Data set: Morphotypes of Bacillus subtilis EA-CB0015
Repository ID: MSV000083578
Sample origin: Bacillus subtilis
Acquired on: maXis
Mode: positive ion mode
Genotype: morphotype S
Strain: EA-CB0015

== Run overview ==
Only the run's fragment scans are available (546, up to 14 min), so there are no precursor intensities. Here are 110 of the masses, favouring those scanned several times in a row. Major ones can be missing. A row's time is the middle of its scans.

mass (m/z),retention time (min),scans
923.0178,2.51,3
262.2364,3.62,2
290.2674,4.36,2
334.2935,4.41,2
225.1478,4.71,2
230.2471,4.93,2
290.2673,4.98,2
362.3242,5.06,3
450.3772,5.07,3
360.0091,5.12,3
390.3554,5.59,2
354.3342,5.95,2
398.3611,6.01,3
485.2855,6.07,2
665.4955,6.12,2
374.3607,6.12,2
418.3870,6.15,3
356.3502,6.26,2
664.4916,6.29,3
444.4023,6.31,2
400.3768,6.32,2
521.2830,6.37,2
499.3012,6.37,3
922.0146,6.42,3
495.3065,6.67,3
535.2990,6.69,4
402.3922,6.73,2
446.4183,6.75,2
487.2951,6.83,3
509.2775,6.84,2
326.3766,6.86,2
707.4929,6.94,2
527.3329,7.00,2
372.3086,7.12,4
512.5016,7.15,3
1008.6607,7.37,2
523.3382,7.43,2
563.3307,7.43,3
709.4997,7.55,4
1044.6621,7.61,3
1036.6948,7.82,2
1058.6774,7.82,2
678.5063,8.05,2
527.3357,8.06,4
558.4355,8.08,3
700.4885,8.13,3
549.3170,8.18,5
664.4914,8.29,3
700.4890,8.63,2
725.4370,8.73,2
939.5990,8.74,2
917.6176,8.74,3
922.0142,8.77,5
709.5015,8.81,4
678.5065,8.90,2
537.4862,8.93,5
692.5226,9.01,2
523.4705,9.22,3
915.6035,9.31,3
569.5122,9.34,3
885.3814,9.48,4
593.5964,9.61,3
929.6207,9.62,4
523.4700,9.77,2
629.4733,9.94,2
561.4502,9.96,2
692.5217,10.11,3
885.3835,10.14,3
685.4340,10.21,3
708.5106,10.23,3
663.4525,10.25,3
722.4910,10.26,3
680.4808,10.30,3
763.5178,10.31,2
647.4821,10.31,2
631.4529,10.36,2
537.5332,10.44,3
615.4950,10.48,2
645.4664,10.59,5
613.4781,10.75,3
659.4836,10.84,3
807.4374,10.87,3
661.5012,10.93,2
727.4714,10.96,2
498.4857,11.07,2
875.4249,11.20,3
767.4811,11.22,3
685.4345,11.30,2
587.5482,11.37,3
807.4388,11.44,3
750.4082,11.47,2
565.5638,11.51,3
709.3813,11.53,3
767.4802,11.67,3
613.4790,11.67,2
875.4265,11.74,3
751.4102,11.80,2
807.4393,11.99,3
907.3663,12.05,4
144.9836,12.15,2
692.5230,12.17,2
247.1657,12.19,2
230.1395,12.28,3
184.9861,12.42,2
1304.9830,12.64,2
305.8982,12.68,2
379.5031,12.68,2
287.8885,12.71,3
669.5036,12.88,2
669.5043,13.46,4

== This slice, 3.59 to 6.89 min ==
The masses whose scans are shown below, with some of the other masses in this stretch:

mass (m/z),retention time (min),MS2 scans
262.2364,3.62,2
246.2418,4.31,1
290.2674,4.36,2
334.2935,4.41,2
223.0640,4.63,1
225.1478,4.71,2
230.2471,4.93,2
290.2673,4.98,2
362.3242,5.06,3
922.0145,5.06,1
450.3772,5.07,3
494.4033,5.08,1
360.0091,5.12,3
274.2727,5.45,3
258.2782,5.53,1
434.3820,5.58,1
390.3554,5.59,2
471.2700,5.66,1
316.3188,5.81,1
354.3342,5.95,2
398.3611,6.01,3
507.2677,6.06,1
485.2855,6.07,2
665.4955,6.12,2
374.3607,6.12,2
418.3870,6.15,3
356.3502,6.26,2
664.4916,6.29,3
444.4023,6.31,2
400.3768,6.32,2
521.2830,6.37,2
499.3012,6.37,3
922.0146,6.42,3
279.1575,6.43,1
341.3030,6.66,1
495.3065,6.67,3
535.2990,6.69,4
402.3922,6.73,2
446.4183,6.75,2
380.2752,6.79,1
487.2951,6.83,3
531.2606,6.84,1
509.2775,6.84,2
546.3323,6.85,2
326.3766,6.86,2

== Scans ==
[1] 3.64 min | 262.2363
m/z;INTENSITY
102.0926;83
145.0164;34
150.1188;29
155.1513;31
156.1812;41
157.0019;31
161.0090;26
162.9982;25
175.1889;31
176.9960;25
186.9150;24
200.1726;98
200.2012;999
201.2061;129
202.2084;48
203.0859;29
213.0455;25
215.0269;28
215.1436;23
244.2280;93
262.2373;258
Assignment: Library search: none. Candidate ion formulas, none certain: C14H32NO3+, score 0.60. If C14H32NO3+: fragments: 244.2280 C14H30NO2+, 200.2012 C12H26NO+, 102.0926 C5H12NO+.

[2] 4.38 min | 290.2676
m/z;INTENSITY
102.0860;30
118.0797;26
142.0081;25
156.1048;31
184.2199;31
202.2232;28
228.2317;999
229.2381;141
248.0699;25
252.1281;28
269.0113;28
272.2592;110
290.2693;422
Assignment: Ion C16H36NO3+, likely [M+H]+ of C16H35NO3; structure open. This scan alone may not settle the call.
Peak assignments: 290.2693 = C16H36NO3+ precursor | 272.2592 = C16H34NO2+ | 228.2317 = C14H30NO+
Structure candidates for C16H35NO3 [M+H]+, most likely first: N,N-bis(2-hydroxyethyl)dodecan-1-amine oxide, CCCCCCCCCCCC[N+]([O-])(CCO)CCO: 21% | 2-[decyl-[2-(2-hydroxyethoxy)ethyl]amino]ethanol, CCCCCCCCCCN(CCO)CCOCCO: 19% | 1-[bis(2-hydroxyethyl)amino]dodecan-2-ol, CCCCCCCCCCC(O)CN(CCO)CCO: 4% | other: 56%

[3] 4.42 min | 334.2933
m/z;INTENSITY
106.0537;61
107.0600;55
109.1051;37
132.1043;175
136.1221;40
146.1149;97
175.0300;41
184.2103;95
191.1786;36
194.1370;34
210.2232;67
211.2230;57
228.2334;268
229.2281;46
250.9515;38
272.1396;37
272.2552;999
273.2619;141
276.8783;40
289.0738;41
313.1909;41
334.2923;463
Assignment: Ion formula C18H40NO4+; adduct and structure open. This scan alone may not settle the call. Much of the strong signal is not assigned to this ion.

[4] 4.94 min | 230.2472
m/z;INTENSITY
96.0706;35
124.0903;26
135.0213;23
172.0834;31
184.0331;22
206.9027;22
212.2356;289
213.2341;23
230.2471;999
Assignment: Best ion formula, uncertain: C14H32NO+. This scan alone may not settle the call.

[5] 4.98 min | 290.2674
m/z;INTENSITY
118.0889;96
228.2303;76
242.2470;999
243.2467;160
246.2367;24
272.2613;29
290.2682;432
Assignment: Best ion formula, uncertain: C16H36NO3+. The call may need more than this one scan.
Peak assignments: 290.2682 = C16H36NO3+ precursor | 242.2470 = C15H32NO+
Structure candidates for C16H35NO3 [M+H]+, most likely first: N,N-bis(2-hydroxyethyl)dodecan-1-amine oxide, CCCCCCCCCCCC[N+]([O-])(CCO)CCO: 35% | other: 65%

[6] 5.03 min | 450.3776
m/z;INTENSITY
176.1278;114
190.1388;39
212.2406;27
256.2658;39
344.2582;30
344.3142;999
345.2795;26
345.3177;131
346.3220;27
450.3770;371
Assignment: Ion C24H52NO6+, likely [M+H]+ of C24H51NO6; structure open. This scan alone may not settle the call.
Peak assignments: 450.3770 = C24H52NO6+ precursor | 344.3142 = C20H42NO3+ | 176.1278 = C8H18NO3+
Structure candidates for C24H51NO6 [M+H]+, most likely first: CCCCCCCCCCCCN(CCOCCO)CCOCCOCCOCCO (in silico): 12% | CCCCCCCCCCCCN(CCOCCOCCO)CCOCCOCCO: 5% | other: 83%

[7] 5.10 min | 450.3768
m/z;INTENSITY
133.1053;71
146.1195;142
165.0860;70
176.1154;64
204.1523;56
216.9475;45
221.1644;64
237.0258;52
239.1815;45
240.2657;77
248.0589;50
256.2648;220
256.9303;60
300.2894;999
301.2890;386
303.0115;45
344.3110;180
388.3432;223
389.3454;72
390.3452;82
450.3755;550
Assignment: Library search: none. Candidate ion formulas, none certain: C24H52NO6+, score 0.32.

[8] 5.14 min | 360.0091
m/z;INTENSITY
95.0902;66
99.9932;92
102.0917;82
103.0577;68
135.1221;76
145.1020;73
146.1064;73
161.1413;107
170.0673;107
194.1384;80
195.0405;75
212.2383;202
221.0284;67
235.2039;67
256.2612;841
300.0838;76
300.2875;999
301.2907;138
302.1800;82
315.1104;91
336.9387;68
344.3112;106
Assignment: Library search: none. No confident formula. Low-mass fragments fit 145.1020 C11H13+.

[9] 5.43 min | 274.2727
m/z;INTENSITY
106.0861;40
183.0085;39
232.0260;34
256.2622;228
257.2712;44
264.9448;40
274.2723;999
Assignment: Tentatively Lauryldiethanolamine, CCCCCCCCCCCCN(CCO)CCO or a related isomer (C16H35NO2, [M+H]+).
Peak assignments: 274.2723 = C16H36NO2+ precursor | 256.2622 = C16H34NO+ | 106.0861 = C4H12NO2+

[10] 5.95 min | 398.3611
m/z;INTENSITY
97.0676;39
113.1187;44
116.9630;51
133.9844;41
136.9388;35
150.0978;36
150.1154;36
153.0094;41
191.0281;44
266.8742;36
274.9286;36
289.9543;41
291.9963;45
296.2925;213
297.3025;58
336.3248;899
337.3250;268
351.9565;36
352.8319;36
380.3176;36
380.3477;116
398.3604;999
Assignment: Best ion formula, uncertain: C24H48NO3+.
Peak assignments: 398.3604 = C24H48NO3+ precursor | 336.3248 = C22H42NO+

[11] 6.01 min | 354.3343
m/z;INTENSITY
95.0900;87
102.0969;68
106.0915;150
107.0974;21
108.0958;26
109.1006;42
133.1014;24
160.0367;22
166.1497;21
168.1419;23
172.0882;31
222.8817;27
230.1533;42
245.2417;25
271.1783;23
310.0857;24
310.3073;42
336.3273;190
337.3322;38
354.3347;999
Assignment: Best ion formula, uncertain: C22H44NO2+. This scan alone may not settle the call.

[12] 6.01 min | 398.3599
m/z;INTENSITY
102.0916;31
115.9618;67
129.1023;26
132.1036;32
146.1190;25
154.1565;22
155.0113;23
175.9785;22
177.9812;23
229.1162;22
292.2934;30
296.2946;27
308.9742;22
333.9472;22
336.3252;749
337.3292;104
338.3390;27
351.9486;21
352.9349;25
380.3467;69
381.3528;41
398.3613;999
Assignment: Ion C24H48NO3+, likely [M+H]+ of C24H47NO3; structure open.
Peak assignments: 398.3613 = C24H48NO3+ precursor | 336.3252 = C22H42NO+ | 132.1036 = C6H14NO2+ | 102.0916 = C5H12NO+
Structure candidates for C24H47NO3 [M+H]+, most likely first: CCCCCC=CCC=CCCCCCCCCN(CCO)CCOCCO: 46% | other: 54%

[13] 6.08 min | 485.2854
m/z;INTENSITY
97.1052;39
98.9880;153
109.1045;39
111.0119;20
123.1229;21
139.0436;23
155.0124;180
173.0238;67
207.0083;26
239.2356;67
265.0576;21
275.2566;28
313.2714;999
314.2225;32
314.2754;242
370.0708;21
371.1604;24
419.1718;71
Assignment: Best ion formula, uncertain: C22H46O9P+. This ion alone may not settle the call.

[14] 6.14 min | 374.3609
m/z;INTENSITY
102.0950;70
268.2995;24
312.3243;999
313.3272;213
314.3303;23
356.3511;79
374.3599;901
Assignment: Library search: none. Candidate ion formulas, none certain: C22H48NO3+, score 0.86. If right, neutral C22H47NO3, [M+H]+. If C22H48NO3+: assigned ions: 356.3511 C22H46NO2+, 312.3243 C20H42NO+.

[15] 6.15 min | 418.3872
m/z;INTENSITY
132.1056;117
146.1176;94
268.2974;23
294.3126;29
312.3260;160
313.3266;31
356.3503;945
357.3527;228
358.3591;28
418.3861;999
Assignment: Tentatively CCCCCCCCCCCCCCCCN(CCOCCO)CCOCCO or a related isomer (C24H51NO4, [M+H]+).
Peak assignments: 418.3861 = C24H52NO4+ precursor | 356.3503 = C22H46NO2+ | 312.3260 = C20H42NO+ | 146.1176 = C7H16NO2+

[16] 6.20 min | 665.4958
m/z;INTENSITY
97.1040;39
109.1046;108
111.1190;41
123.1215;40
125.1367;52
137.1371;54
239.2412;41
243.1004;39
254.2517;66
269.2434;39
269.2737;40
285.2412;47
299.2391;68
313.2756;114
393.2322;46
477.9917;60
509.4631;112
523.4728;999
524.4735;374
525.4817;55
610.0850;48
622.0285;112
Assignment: Ion formula C35H71NO8P+; adduct and structure open. The selected precursor is its M+1 isotope peak.

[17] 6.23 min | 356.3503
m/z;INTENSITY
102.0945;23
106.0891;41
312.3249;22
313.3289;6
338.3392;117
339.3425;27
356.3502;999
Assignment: Ion formula C22H46NO2+; adduct and structure open. This scan alone may not settle the call.

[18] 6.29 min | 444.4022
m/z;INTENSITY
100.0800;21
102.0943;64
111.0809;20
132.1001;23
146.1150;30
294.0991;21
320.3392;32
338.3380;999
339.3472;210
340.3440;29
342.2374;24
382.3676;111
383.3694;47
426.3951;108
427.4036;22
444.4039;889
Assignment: Ion formula C26H54NO4+; adduct and structure open. This scan alone may not settle the call.

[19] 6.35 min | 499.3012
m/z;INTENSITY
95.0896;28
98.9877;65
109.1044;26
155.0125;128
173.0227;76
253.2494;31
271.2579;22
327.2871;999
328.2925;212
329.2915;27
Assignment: Best ion formula, uncertain: C28H44NaO6+. The call may need more than this one scan.

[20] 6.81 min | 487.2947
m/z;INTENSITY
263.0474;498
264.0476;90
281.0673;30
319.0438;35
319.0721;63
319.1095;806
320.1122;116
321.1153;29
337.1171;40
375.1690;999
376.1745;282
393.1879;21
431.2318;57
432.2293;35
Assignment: Best ion formula, uncertain: C29H44O4P+. This scan alone may not settle the call.

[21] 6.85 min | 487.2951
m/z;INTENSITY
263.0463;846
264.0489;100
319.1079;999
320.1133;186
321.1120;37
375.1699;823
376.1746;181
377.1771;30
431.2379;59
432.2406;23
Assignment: [M+H]+ of C29H43O4P; best candidate, uncertain: CC(C)(C)c1cc2c(c(C(C)(C)C)c1)OP(=O)(O)Oc1c(cc(C(C)(C)C)cc1C(C)(C)C)C2. Class: Organic phosphoric acids and derivatives.
Peak assignments: 431.2379 = C25H36O4P+ | 375.1699 = C21H28O4P+ | 319.1079 = C17H20O4P+ | 263.0463 = C13H12O4P+
Structure candidates for C29H43O4P [M+H]+, most likely first: CC(C)(C)c1cc2c(c(C(C)(C)C)c1)OP(=O)(O)Oc1c(cc(C(C)(C)C)cc1C(C)(C)C)C2: 58% | other: 42%

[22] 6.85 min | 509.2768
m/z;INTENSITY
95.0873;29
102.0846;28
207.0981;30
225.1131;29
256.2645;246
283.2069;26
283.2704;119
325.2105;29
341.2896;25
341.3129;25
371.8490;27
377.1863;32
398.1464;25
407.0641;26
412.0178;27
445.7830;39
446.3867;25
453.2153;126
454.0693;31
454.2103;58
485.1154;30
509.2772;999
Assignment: Appears at about the same time as scan 21, and together they fit one molecule, C29H43O4P, as [M+H]+ there and [M+Na]+ here. That would make the ion C29H43NaO4P+.

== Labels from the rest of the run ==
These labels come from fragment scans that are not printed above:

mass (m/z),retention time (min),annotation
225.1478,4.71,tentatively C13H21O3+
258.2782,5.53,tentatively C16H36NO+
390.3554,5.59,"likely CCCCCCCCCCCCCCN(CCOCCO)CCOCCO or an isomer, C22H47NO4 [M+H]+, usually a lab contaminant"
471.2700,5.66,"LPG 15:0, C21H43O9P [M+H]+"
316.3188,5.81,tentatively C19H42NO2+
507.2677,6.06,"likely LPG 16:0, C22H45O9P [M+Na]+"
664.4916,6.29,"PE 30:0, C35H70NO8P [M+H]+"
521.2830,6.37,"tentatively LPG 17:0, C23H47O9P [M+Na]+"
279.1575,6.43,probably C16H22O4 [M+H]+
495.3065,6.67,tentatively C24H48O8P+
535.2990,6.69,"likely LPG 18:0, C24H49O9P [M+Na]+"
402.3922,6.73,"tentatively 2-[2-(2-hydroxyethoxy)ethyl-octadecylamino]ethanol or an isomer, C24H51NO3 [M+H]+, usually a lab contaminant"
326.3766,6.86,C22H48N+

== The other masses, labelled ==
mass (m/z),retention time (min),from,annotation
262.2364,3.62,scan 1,unassigned
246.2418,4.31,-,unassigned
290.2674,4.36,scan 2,probably C16H35NO3 [M+H]+
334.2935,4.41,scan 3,probably C18H40NO4+ (the spectrum may be mixed)
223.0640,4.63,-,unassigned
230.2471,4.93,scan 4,tentatively C14H32NO+
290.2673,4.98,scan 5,tentatively C16H36NO3+
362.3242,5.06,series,"likely a PEG-type polymer or detergent, one of a series with steps of C2H4O"
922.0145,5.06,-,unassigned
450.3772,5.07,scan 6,"probably C24H51NO6 [M+H]+, in a PEG-type series, so probably a contaminant"
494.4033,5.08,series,"likely a PEG-type polymer or detergent, one of a series with steps of C2H4O"
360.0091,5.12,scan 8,unassigned
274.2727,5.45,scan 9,"tentatively Lauryldiethanolamine or an isomer, C16H35NO2 [M+H]+, usually a lab contaminant"
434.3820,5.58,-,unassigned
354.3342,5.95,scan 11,tentatively C22H44NO2+
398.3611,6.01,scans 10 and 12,probably C24H47NO3 [M+H]+
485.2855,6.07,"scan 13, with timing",probably [M+H]+ of the molecule that gives 507.2677 (likely LPG 16:0)
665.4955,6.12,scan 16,perhaps an isotope peak of C35H71NO8P+
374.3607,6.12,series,"likely a PEG-type polymer or detergent, one of a series with steps of C2H4O"
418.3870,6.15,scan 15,"tentatively CCCCCCCCCCCCCCCCN(CCOCCO)CCOCCO or an isomer, C24H51NO4 [M+H]+, usually a lab contaminant"
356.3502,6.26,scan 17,probably C22H46NO2+
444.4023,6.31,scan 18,probably C26H54NO4+
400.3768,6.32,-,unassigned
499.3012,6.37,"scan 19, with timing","tentatively C28H44NaO6+, though it may just be [M+H]+ of the molecule that gives 521.2830 (tentatively LPG 17:0)"
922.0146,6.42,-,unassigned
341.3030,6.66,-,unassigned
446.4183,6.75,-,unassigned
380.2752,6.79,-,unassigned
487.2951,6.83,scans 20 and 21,"tentatively CC(C)(C)c1cc2c(c(C(C)(C)C)c1)OP(=O)(O)Oc1c(cc(C(C)(C)C)cc1C(C)(C)C)C2, C29H43O4P [M+H]+, usually a lab contaminant"
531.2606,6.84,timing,"probably [M+2Na-H]+ of the molecule that gives 487.2951 (C29H43O4P), usually a lab contaminant"
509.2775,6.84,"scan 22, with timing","probably [M+Na]+ of the molecule that gives 487.2951 (C29H43O4P), usually a lab contaminant"
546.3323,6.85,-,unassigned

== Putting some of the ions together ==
- At 6.06 min, 2 masses probably come from one molecule, likely LPG 16:0 (C22H45O9P): 507.2677 [M+Na]+ and 485.2855 [M+H]+.
- At 6.83 min, 3 masses probably come from one molecule, tentatively CC(C)(C)c1cc2c(c(C(C)(C)C)c1)OP(=O)(O)Oc1c(cc(C(C)(C)C)cc1C(C)(C)C)C2 (C29H43O4P), usually a lab contaminant: 487.2951 [M+H]+, 509.2775 [M+Na]+ and 531.2606 [M+2Na-H]+.